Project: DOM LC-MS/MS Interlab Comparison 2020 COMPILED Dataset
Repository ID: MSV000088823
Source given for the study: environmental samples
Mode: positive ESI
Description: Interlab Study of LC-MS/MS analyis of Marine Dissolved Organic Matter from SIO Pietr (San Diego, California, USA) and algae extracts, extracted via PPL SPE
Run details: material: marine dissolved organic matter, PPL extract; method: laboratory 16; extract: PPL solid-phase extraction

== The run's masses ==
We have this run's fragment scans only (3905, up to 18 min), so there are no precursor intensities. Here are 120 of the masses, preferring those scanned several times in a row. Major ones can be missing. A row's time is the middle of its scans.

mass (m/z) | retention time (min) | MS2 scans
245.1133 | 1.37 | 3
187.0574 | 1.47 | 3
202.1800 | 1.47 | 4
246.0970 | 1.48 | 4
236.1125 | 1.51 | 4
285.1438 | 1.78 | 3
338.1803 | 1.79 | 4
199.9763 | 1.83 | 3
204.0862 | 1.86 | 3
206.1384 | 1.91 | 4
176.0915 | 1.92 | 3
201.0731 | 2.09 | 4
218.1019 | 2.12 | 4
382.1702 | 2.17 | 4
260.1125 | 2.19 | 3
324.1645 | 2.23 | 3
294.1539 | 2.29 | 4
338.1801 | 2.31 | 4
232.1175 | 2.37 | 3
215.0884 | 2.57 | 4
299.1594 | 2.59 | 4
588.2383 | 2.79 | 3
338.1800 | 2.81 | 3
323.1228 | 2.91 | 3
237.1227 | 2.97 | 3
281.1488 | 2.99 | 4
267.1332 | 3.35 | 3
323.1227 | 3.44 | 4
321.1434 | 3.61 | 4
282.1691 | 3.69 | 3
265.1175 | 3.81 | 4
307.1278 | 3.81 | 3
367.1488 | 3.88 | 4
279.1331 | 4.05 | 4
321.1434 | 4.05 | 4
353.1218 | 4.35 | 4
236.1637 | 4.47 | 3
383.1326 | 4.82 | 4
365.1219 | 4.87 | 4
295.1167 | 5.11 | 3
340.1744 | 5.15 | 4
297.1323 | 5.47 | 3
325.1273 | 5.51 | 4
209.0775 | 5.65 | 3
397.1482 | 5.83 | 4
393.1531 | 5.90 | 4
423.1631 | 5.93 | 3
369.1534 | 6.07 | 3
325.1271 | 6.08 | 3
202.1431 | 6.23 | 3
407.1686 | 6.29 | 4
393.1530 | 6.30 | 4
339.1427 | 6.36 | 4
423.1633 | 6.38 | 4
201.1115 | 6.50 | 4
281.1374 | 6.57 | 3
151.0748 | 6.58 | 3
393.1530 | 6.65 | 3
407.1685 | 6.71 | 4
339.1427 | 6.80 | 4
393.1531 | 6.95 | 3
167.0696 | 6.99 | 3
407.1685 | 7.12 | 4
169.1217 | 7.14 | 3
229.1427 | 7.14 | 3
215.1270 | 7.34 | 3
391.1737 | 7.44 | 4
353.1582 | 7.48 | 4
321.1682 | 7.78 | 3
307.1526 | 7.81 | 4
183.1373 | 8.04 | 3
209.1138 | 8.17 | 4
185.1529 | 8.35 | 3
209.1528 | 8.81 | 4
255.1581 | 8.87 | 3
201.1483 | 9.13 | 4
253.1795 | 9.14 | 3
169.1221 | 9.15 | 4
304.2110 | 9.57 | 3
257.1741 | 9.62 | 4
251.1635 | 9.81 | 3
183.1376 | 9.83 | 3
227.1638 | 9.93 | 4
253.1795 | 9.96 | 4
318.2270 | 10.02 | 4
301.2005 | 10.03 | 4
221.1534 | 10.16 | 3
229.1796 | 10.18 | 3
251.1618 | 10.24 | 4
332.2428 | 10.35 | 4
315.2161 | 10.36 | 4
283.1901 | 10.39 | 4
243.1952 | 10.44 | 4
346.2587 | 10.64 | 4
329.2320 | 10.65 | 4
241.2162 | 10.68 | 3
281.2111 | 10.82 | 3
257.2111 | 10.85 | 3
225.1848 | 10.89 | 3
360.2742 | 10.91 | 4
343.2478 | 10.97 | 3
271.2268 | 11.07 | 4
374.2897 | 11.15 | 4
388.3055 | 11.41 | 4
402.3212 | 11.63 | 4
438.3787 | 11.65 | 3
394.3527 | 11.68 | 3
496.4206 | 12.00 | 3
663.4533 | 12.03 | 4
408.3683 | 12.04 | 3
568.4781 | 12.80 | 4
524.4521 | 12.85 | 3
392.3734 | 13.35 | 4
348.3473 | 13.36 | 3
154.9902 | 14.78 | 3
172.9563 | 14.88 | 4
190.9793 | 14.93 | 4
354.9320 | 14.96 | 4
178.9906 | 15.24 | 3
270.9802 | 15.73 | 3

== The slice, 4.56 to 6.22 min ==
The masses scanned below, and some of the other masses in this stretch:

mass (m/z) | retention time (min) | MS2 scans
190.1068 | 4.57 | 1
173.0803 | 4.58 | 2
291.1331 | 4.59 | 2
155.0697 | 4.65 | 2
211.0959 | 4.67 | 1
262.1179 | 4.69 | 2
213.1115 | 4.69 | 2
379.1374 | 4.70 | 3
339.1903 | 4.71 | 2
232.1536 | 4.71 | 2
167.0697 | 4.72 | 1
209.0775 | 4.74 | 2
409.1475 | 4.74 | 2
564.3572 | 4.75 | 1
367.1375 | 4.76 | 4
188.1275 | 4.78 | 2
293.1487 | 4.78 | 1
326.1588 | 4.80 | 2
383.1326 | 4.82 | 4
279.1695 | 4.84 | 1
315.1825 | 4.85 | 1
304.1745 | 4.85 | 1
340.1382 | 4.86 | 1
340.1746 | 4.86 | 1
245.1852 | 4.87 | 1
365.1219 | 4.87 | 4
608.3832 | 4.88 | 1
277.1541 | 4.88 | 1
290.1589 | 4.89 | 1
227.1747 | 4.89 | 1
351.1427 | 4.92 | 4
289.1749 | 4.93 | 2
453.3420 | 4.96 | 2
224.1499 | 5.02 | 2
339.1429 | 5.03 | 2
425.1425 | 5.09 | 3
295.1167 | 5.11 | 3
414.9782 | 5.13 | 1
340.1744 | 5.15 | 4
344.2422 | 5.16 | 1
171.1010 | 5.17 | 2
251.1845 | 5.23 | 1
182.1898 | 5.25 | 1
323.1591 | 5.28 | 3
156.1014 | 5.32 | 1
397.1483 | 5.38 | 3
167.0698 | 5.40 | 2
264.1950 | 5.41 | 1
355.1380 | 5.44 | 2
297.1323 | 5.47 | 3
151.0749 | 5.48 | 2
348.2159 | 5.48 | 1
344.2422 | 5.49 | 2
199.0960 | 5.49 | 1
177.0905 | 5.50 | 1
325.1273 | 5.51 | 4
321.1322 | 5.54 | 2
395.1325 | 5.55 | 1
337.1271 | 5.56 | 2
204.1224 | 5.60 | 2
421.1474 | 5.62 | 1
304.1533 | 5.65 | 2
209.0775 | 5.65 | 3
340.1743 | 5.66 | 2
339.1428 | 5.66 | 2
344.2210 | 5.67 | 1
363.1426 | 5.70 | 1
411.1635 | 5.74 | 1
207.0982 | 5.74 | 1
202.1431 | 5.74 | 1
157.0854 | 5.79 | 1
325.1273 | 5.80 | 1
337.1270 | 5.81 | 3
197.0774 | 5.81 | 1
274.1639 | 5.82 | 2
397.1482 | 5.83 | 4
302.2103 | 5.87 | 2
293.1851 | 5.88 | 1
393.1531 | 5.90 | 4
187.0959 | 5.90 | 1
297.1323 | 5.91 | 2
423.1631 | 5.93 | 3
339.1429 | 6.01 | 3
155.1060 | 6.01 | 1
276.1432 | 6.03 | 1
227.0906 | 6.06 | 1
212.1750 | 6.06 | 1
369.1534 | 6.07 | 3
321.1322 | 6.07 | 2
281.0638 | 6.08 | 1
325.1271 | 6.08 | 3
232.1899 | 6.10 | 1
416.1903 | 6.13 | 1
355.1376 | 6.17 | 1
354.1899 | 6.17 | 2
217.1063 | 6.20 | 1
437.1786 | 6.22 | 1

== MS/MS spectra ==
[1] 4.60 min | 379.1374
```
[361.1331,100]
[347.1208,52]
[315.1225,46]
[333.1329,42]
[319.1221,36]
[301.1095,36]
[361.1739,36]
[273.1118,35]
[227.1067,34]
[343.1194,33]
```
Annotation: Neutral losses: CH2O2 to 333.1329, CH2O2 + H2O to 315.1225. No confident formula. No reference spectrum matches.

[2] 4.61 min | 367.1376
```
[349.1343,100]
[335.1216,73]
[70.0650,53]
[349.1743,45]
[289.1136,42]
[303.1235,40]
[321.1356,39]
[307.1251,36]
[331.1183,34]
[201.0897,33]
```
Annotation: By mass alone: 70.0650 C4H8N+. No confident formula. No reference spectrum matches.

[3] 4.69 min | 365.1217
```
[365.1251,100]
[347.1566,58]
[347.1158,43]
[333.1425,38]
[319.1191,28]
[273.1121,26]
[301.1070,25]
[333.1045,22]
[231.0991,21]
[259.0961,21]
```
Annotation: Likely calcium adduct ion: CaC16H25N2O3S+.

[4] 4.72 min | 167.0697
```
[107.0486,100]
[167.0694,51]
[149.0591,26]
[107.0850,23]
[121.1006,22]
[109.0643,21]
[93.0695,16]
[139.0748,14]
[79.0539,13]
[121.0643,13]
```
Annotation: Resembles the [M+H-H2O]+ spectrum of 3,4-dihydroxyphenylglycol (OCC(O)c1ccc(O)c(O)c1, m/z 153.0546); the precursor differs by +CH2. That gives C9H11O3+. The formula is firmer than the structure.
Peak formulas, by exact mass:
167.0694 C9H11O3+ (precursor)
149.0591 C9H9O2+ loss of H2O
139.0748 C8H11O2+ loss of CO
121.0643 C8H9O+ loss of CH2O2
109.0643 C7H9O+ loss of C2H2O2
107.0486 C7H7O+ loss of C2H4O2
93.0695 C7H9+ loss of C2H2O3
79.0539 C6H7+ loss of C3H4O3

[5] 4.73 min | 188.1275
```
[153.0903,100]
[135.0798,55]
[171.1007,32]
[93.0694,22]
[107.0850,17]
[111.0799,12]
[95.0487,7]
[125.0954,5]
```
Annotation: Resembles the [M+NH4]+ spectrum of gamma-Octanolactone (CCCCC1CCC(=O)O1, m/z 160.1332); the precursor differs by +CO. Likely C9H14O3, observed as [M+NH4]+. The link is tentative.
Peak formulas, by exact mass:
171.1007 C9H15O3+ loss of NH3
153.0903 C9H13O2+ loss of H2O + NH3
135.0798 C9H11O+ loss of 2 H2O + NH3
125.0954 C8H13O+ loss of CH5NO2
111.0799 C7H11O+ loss of C2H7NO2
107.0850 C8H11+
95.0487 C6H7O+

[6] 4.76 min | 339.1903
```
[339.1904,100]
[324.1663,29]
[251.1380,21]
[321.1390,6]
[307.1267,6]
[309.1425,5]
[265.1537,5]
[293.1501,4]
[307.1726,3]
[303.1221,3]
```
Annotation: Ion formula probably C17H27N2O5+. A better scan would help confirm this.
Peak formulas, by exact mass:
339.1904 C17H27N2O5+ (precursor)
324.1663 C16H24N2O5+•
309.1425 C15H21N2O5+ loss of C2H6
293.1501 C15H21N2O4+ loss of C2H6O
265.1537 C14H21N2O3+ loss of C3H6O2
251.1380 C13H19N2O3+ loss of C4H8O2

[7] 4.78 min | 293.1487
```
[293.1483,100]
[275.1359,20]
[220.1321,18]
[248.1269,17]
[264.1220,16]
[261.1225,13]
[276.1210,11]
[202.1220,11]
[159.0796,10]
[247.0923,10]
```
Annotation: Ion formula probably C15H21N2O4+.
Peak formulas, by exact mass:
293.1483 C15H21N2O4+ (precursor)
276.1210 C15H18NO4+ loss of NH3
264.1220 C14H18NO4+ loss of CH3N
261.1225 C14H17N2O3+ loss of CH4O
248.1269 C14H18NO3+ loss of CH3NO
220.1321 C13H18NO2+ loss of C2H3NO2
202.1220 C13H16NO+ loss of C2H5NO3
159.0796 C11H11O+

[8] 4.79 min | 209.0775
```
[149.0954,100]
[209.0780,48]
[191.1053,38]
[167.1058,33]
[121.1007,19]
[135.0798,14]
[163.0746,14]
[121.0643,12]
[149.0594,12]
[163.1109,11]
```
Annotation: Ion formula probably C9H14NaO4+. Much of the strong signal is not assigned to this ion.

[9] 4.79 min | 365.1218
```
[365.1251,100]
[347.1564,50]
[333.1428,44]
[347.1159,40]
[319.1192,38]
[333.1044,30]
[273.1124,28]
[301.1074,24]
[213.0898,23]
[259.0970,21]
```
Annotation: Likely calcium adduct ion: CaC16H25N2O3S+.

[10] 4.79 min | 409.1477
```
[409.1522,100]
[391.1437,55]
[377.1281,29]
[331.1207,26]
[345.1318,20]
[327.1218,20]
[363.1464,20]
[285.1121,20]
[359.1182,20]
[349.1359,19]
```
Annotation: Neutral losses: CH2O2 + H2O to 345.1318. No confident formula. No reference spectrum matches.

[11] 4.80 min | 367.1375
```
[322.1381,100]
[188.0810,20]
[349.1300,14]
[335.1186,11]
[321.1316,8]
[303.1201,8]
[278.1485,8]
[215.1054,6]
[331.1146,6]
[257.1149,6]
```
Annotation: Ion C18H23O8+, likely [M+H]+ of C18H22O8; structure open.
Structure candidates for C18H22O8 [M+H]+, most likely first:
CC(O)C1OC(=O)CC2=C1C(O)C1OC(=O)C3(C)C(O)C4OC4C2(C)C13 (8%)
CC(O)c1oc(=O)cc2c1CC1OC(=O)C3(C)C(O)C(O)C(O)C2(C)C13 (in silico) (3%)
not listed (89%)
Peak formulas, by exact mass:
331.1146 C18H19O6+ loss of 2 H2O
322.1381 C17H22O6+•
321.1316 C17H21O6+ loss of CH2O2
303.1201 C17H19O5+ loss of CH2O2 + H2O
257.1149 C16H17O3+
215.1054 C14H15O2+

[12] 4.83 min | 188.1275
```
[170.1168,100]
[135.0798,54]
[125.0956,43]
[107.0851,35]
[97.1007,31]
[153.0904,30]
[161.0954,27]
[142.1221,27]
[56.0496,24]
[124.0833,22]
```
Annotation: Tentatively 9-amino-9-oxononanoic acid, NC(=O)CCCCCCCC(=O)O (C9H17NO3, [M+H]+). Class: Fatty Acyls.
Structure candidates for C9H17NO3 [M+H]+, most likely first:
9-amino-9-oxononanoic acid, NC(=O)CCCCCCCC(=O)O (50%)
8-amino-7-oxononanoic acid, CC(N)C(=O)CCCCCC(=O)O (7%)
8-amino-2-methyl-8-oxooctanoic acid, CC(CCCCCC(N)=O)C(=O)O (5%)
not listed (38%)
Peak formulas, by exact mass:
170.1168 C9H16NO2+ loss of H2O
153.0904 C9H13O2+ loss of H2O + NH3
142.1221 C8H16NO+ loss of CH2O2
135.0798 C9H11O+ loss of 2 H2O + NH3
125.0956 C8H13O+ loss of CH5NO2
107.0851 C8H11+
97.1007 C7H13+ loss of C2H5NO3
56.0496 C3H6N+

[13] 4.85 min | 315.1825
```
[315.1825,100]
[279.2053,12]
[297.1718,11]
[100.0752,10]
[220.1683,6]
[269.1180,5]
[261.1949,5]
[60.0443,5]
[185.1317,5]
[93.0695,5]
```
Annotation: Neutral losses: H2O to 297.1718, HCl to 279.2053. By mass alone: 93.0695 C7H9+, 60.0443 C2H6NO+. Ranked ion formulas (unconfirmed): C16H28ClN2O2+, score 0.10. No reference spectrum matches.

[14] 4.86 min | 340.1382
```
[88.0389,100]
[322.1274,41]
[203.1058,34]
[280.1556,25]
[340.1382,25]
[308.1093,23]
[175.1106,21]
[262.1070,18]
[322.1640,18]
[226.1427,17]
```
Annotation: Ion C16H22NO7+, likely [M+H]+ of C16H21NO7; structure open.
Peak formulas, by exact mass:
340.1382 C16H22NO7+ (precursor)
322.1274 C16H20NO6+ loss of H2O
262.1070 C14H16NO4+ loss of C2H6O3
226.1427 C12H20NO3+
203.1058 C13H15O2+
175.1106 C12H15O+
88.0389 C3H6NO2+

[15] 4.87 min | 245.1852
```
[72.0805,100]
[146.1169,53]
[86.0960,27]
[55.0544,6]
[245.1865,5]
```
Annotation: Ion C12H25N2O3+, likely [M+H]+ of C12H24N2O3; structure open.
Structure candidates for C12H24N2O3 [M+H]+, most likely first:
COC(=O)C(CC(C)C)NC(=O)C(N)C(C)C (19%)
not listed (81%)
Peak formulas, by exact mass:
245.1865 C12H25N2O3+ (precursor)
146.1169 C7H16NO2+ loss of C5H9NO
86.0960 C5H12N+
72.0805 C4H10N+
55.0544 C4H7+

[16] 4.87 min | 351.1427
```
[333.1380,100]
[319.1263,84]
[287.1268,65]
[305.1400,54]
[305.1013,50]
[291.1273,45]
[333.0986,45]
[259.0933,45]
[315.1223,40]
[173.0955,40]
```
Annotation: Neutral losses: 2 H2O to 315.1223, C2H6O to 305.1013, CH2O2 + H2O to 287.1268. No confident formula. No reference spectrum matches.

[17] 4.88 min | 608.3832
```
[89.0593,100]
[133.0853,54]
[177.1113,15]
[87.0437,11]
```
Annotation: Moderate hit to HO-PEG13-OH, OCCOCCOCCOCCOCCOCCOCCOCCOCCOCCOCCOCCOCCO; C26H54O14 as [M+NH4]+. The formula is firmer than the structure.
Peak formulas, by exact mass:
177.1113 C8H17O4+
133.0853 C6H13O3+
89.0593 C4H9O2+
87.0437 C4H7O2+

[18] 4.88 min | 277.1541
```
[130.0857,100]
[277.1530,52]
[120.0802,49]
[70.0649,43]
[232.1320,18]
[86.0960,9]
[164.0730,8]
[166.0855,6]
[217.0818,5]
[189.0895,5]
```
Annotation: Ion C15H21N2O3+, likely [M+H]+ of C15H20N2O3; structure open.
Peak formulas, by exact mass:
277.1530 C15H21N2O3+ (precursor)
232.1320 C14H18NO2+ loss of CH3NO
189.0895 C12H13O2+ loss of C3H8N2O
166.0855 C9H12NO2+
130.0857 C6H12NO2+
120.0802 C8H10N+
86.0960 C5H12N+
70.0649 C4H8N+

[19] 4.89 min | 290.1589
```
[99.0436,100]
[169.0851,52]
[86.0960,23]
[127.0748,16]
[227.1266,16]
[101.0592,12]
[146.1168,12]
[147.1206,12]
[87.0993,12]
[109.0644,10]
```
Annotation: Ion formula C13H24NO6+; adduct and structure open.
Peak formulas, by exact mass:
227.1266 C12H19O4+ loss of CH5NO2
169.0851 C9H13O3+
127.0748 C7H11O2+
109.0644 C7H9O+
101.0592 C5H9O2+
99.0436 C5H7O2+

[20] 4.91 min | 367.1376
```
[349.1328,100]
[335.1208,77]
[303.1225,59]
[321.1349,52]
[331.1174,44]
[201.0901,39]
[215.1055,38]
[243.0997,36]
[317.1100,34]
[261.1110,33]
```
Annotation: Neutral losses: 2 H2O to 331.1174, CH2O2 + H2O to 303.1225. No confident formula. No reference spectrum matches.

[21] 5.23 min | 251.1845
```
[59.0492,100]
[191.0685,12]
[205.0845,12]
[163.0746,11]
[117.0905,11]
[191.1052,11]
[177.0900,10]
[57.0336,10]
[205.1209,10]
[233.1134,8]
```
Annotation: Ion C12H27O5+, likely [M+H]+ of C12H26O5; structure open.
Structure candidates for C12H26O5 [M+H]+, most likely first:
Tetrapropylene glycol, CC(O)COC(C)COC(C)COC(C)CO (47%)
CC(O)COC(C)COCC(C)OCC(C)O (6%)
not listed (47%)
Peak formulas, by exact mass:
117.0905 C6H13O2+
59.0492 C3H7O+
57.0336 C3H5O+

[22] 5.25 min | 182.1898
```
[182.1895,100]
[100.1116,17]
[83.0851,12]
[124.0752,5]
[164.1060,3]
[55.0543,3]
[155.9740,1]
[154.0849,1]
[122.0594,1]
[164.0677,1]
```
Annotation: Ion formula C12H24N+; adduct and structure open.
Peak formulas, by exact mass:
182.1895 C12H24N+ (precursor)
100.1116 C6H14N+ loss of C6H10
83.0851 C6H11+ loss of C6H13N
55.0543 C4H7+

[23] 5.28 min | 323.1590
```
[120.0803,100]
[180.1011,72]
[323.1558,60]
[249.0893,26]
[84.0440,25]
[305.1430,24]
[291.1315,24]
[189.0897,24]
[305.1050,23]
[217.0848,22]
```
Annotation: Neutral losses: CH4O to 291.1315, C8H13NO5 to 120.0803. Ranked ion formulas (unconfirmed): C16H23N2O5+, score 0.53. If right, neutral C16H22N2O5, [M+H]+. If C16H23N2O5+: assigned ions: 291.1315 C15H19N2O4+, 217.0848 C13H13O3+, 189.0897 C12H13O2+, 180.1011 C10H14NO2+, 120.0803 C8H10N+, 84.0440 C4H6NO+. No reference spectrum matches.

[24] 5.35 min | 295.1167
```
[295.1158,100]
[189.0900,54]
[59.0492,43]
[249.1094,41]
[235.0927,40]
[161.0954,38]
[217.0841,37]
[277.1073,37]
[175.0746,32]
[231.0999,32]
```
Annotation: Ion formula C15H19O6+; adduct and structure open.
Peak formulas, by exact mass:
295.1158 C15H19O6+ (precursor)
277.1073 C15H17O5+ loss of H2O
231.0999 C14H15O3+ loss of CH2O2 + H2O
217.0841 C13H13O3+ loss of C2H6O3
189.0900 C12H13O2+
175.0746 C11H11O2+
161.0954 C11H13O+
59.0492 C3H7O+

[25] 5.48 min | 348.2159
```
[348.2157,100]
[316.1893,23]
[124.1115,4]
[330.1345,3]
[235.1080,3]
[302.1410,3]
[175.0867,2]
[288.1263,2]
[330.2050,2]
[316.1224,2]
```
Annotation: Ion formula C20H30NO4+; adduct and structure open.
Peak formulas, by exact mass:
348.2157 C20H30NO4+ (precursor)
330.2050 C20H28NO3+ loss of H2O
316.1893 C19H26NO3+ loss of CH4O
124.1115 C8H14N+

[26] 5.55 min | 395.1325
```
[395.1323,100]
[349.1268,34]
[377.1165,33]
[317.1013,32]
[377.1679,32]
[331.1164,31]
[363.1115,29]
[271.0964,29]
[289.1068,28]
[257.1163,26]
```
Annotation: Ion formula C19H23O9+; adduct and structure open.
Peak formulas, by exact mass:
395.1323 C19H23O9+ (precursor)
349.1268 C18H21O7+ loss of CH2O2
331.1164 C18H19O6+ loss of CH2O2 + H2O
317.1013 C17H17O6+ loss of C2H6O3
289.1068 C16H17O5+
271.0964 C16H15O4+
257.1163 C16H17O3+

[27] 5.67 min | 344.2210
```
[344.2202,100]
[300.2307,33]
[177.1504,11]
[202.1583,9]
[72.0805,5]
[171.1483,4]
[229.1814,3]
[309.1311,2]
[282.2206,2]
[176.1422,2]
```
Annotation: Ion formula probably C21H30NO3+. A better scan would help confirm this.
Peak formulas, by exact mass:
344.2202 C21H30NO3+ (precursor)
300.2307 C20H30NO+ loss of CO2
282.2206 C20H28N+ loss of CH2O3
202.1583 C14H20N+
177.1504 C12H19N+•
176.1422 C12H18N+
72.0805 C4H10N+

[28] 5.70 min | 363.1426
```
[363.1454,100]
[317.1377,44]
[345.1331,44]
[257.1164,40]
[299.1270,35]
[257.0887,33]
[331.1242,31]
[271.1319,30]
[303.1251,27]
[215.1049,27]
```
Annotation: Ion formula C19H23O7+; adduct and structure open. May be an in-source fragment.
Peak formulas, by exact mass:
363.1454 C19H23O7+ (precursor)
345.1331 C19H21O6+ loss of H2O
317.1377 C18H21O5+ loss of CH2O2
299.1270 C18H19O4+ loss of CH2O2 + H2O
271.1319 C17H19O3+ loss of C2H4O4
257.1164 C16H17O3+
215.1049 C14H15O2+

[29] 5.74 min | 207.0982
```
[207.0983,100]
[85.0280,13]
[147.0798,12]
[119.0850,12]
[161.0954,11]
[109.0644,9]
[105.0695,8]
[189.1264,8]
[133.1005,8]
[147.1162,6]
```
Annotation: Ion C10H16NaO3+, likely [M+Na]+ of C10H16O3; structure open.
Peak formulas, by exact mass:
207.0983 C10H16NaO3+ (precursor)
147.0798 C10H11O+
133.1005 C10H13+
119.0850 C9H11+
109.0644 C7H9O+ loss of C3H7NaO2
105.0695 C8H9+
85.0280 C4H5O2+

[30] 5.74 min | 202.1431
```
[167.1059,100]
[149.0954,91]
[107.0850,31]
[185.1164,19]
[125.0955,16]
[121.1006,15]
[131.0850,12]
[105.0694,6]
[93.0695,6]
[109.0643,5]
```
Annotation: Elutes with scan 29, and the two masses fit one molecule, C10H16O3, as [M+Na]+ there and [M+NH4]+ here. So this ion is probably C10H20NO3+.
Peak formulas, by exact mass:
167.1059 C10H15O2+ loss of H2O + NH3
149.0954 C10H13O+ loss of 2 H2O + NH3
131.0850 C10H11+
125.0955 C8H13O+ loss of C2H7NO2
121.1006 C9H13+
109.0643 C7H9O+
107.0850 C8H11+
105.0694 C8H9+
93.0695 C7H9+

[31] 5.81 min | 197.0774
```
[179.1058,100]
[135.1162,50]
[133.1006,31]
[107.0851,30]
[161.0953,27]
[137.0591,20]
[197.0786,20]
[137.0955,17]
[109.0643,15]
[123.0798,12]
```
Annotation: Ion formula probably C8H14NaO4+. Much of the strong signal is not assigned to this ion.

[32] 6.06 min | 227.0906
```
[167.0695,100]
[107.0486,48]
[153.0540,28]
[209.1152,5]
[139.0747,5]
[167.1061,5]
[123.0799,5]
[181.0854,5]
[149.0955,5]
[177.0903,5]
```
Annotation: Ion C11H15O5+, likely [M+H]+ of C11H14O5; structure open.
Peak formulas, by exact mass:
181.0854 C10H13O3+ loss of CH2O2
167.0695 C9H11O3+ loss of C2H4O2
153.0540 C8H9O3+ loss of C3H6O2
149.0955 C10H13O+ loss of CH2O4
139.0747 C8H11O2+ loss of C3H4O3
123.0799 C8H11O+
107.0486 C7H7O+

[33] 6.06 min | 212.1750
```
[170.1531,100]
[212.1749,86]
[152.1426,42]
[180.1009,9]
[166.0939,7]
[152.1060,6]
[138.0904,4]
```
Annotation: Ion C11H22N3O+, likely [M+H]+ of C11H21N3O; structure open.
Peak formulas, by exact mass:
212.1749 C11H22N3O+ (precursor)
170.1531 C10H20NO+ loss of CH2N2
152.1426 C10H18N+ loss of CH4N2O
152.1060 C9H14NO+ loss of C2H8N2
138.0904 C8H12NO+ loss of C3H10N2

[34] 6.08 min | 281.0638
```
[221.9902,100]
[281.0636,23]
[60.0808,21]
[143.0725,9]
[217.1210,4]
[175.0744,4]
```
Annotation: Ion C13H18BrN2+, likely [M]+ of C13H18BrN2; structure open.
Structure candidates for C13H18BrN2 [M]+, most likely first:
2-(5-bromo-1H-indol-3-yl)ethyl-trimethylazanium, C[N+](C)(C)CCc1c[nH]c2ccc(Br)cc12 (14%)
C[N+](C)(C)CCc1c[nH]c2cc(Br)ccc12 (in silico) (5%)
not listed (81%)
Peak formulas, by exact mass:
281.0636 C13H18BrN2+ (precursor)
221.9902 C10H9BrN+ loss of C3H9N
60.0808 C3H10N+

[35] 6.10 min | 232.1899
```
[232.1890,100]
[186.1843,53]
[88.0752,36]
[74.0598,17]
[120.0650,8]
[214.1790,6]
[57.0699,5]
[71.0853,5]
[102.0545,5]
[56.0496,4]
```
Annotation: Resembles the [M+H]+ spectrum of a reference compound (CCCCCCCCNC(CO)C(=O)O, m/z 218.1751); the precursor differs by +CH2. So [M+H]+ of C12H25NO3. The formula is firmer than the structure.
Peak formulas, by exact mass:
232.1890 C12H26NO3+ (precursor)
214.1790 C12H24NO2+ loss of H2O
186.1843 C11H24NO+ loss of CH2O2
120.0650 C4H10NO3+
102.0545 C4H8NO2+
88.0752 C4H10NO+
74.0598 C3H8NO+
71.0853 C5H11+
57.0699 C4H9+
56.0496 C3H6N+

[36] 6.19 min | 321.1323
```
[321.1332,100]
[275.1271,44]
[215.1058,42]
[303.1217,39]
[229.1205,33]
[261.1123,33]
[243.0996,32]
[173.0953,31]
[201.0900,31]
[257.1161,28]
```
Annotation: Ion formula probably C17H21O6+.
Peak formulas, by exact mass:
321.1332 C17H21O6+ (precursor)
303.1217 C17H19O5+ loss of H2O
275.1271 C16H19O4+ loss of CH2O2
261.1123 C15H17O4+ loss of C2H4O2
257.1161 C16H17O3+ loss of CH2O2 + H2O
243.0996 C15H15O3+ loss of C2H6O3
229.1205 C15H17O2+ loss of C2H4O4
215.1058 C14H15O2+
201.0900 C13H13O2+
173.0953 C12H13O+

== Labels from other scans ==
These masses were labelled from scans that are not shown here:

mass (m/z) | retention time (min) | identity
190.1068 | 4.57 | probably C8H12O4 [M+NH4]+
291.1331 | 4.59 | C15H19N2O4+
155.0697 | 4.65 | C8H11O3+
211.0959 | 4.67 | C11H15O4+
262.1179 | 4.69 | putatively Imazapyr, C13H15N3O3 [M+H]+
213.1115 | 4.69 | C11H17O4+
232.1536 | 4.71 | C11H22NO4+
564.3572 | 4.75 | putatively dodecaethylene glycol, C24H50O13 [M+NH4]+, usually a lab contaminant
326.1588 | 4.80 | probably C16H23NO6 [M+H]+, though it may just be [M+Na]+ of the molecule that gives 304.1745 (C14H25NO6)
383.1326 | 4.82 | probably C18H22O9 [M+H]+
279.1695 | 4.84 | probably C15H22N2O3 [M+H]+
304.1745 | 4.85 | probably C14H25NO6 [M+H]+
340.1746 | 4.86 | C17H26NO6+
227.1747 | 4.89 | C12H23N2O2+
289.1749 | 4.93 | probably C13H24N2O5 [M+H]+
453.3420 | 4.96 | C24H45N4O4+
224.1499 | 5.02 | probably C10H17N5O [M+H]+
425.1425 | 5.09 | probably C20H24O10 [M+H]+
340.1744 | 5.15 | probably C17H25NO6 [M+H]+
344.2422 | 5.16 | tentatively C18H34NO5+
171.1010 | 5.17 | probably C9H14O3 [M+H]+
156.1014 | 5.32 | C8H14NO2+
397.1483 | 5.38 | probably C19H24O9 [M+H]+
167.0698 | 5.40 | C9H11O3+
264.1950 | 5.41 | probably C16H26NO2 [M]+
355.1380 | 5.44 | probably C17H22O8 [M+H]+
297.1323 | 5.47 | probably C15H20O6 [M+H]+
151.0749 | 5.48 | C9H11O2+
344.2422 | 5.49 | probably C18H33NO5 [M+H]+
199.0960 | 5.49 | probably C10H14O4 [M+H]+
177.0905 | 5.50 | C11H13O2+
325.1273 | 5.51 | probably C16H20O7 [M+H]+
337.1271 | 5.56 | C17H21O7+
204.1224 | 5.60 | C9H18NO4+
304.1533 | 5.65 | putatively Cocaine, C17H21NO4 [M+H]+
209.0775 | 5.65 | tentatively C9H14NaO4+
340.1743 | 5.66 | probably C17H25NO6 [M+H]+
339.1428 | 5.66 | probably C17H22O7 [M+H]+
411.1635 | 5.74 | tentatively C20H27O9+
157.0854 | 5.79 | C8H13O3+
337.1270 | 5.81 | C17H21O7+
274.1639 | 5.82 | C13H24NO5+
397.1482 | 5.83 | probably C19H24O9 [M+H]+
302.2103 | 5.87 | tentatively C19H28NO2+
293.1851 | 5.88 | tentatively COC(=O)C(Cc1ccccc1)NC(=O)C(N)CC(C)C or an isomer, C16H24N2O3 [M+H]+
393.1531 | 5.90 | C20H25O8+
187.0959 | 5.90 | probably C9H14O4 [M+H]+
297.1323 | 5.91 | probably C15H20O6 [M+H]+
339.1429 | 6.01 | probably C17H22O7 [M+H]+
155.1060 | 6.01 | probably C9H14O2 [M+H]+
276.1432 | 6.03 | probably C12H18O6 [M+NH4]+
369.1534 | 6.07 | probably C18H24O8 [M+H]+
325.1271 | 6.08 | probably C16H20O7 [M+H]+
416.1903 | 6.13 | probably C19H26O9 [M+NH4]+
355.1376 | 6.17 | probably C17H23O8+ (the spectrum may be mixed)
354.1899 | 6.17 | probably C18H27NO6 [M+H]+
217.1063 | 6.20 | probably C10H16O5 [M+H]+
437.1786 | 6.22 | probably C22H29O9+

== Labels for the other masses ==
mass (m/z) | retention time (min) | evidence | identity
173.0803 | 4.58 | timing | probably [M+H]+ of the molecule that gives 190.1068 (C8H12O4)
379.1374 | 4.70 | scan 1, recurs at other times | unassigned (perhaps background, or a peak's tail)
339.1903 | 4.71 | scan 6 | tentatively C17H27N2O5+
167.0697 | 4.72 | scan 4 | C9H11O3+
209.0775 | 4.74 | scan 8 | tentatively C9H14NaO4+ (the spectrum may be mixed)
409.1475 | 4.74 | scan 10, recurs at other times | unassigned (perhaps background, or a peak's tail)
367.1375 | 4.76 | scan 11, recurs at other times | probably C18H22O8 [M+H]+ (perhaps background, or a peak's tail)
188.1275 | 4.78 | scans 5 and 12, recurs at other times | tentatively 9-amino-9-oxononanoic acid, C9H17NO3 [M+H]+ (perhaps background, or a peak's tail)
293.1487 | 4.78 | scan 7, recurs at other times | tentatively C15H21N2O4+ (perhaps background, or a peak's tail)
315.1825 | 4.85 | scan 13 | unassigned
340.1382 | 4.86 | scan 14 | probably C16H21NO7 [M+H]+
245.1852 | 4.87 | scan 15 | probably C12H24N2O3 [M+H]+
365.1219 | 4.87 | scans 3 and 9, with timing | probably [M+H-H2O]+ of the molecule that gives 383.1326 (C18H22O9)
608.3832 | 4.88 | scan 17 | tentatively HO-PEG13-OH or an isomer, C26H54O14 [M+NH4]+, usually a lab contaminant
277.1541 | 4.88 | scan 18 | probably C15H20N2O3 [M+H]+
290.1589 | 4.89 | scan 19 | C13H24NO6+
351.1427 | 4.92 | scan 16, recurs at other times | unassigned (perhaps background, or a peak's tail)
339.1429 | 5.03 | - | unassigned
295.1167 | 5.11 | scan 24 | C15H19O6+
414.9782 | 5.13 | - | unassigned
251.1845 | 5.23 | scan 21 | probably C12H26O5 [M+H]+
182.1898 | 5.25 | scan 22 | C12H24N+
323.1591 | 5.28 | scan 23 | unassigned
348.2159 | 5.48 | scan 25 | C20H30NO4+
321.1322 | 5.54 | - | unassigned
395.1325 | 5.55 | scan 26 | C19H23O9+
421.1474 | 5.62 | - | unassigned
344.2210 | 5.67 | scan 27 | tentatively C21H30NO3+
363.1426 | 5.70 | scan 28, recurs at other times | C19H23O7+ (perhaps background, or a peak's tail)
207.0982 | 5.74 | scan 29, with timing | probably [M+Na]+ of the molecule that gives 202.1431 (C10H16O3)
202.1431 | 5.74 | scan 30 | probably C10H16O3 [M+NH4]+
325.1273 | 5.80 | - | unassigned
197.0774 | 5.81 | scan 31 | tentatively C8H14NaO4+ (the spectrum may be mixed)
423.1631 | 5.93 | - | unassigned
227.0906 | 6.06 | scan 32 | probably C11H14O5 [M+H]+
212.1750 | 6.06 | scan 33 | probably C11H21N3O [M+H]+
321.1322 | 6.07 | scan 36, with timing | probably [M+H-H2O]+ of the molecule that gives 339.1429 (C17H22O7)
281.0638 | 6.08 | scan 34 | probably C13H18BrN2 [M]+
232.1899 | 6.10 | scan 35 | probably C12H25NO3 [M+H]+

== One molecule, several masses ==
- At 4.57 min, 2 masses probably come from one molecule, C8H12O4: 190.1068 [M+NH4]+ and 173.0803 [M+H]+.
- At 4.82 min, 2 masses probably come from one molecule, C18H22O9: 383.1326 [M+H]+ and 365.1219 [M+H-H2O]+.
- At 5.74 min, 2 masses probably come from one molecule, C10H16O3: 202.1431 [M+NH4]+ and 207.0982 [M+Na]+.
- At 6.01 min, 2 masses probably come from one molecule, C17H22O7: 339.1429 [M+H]+ and 321.1322 [M+H-H2O]+.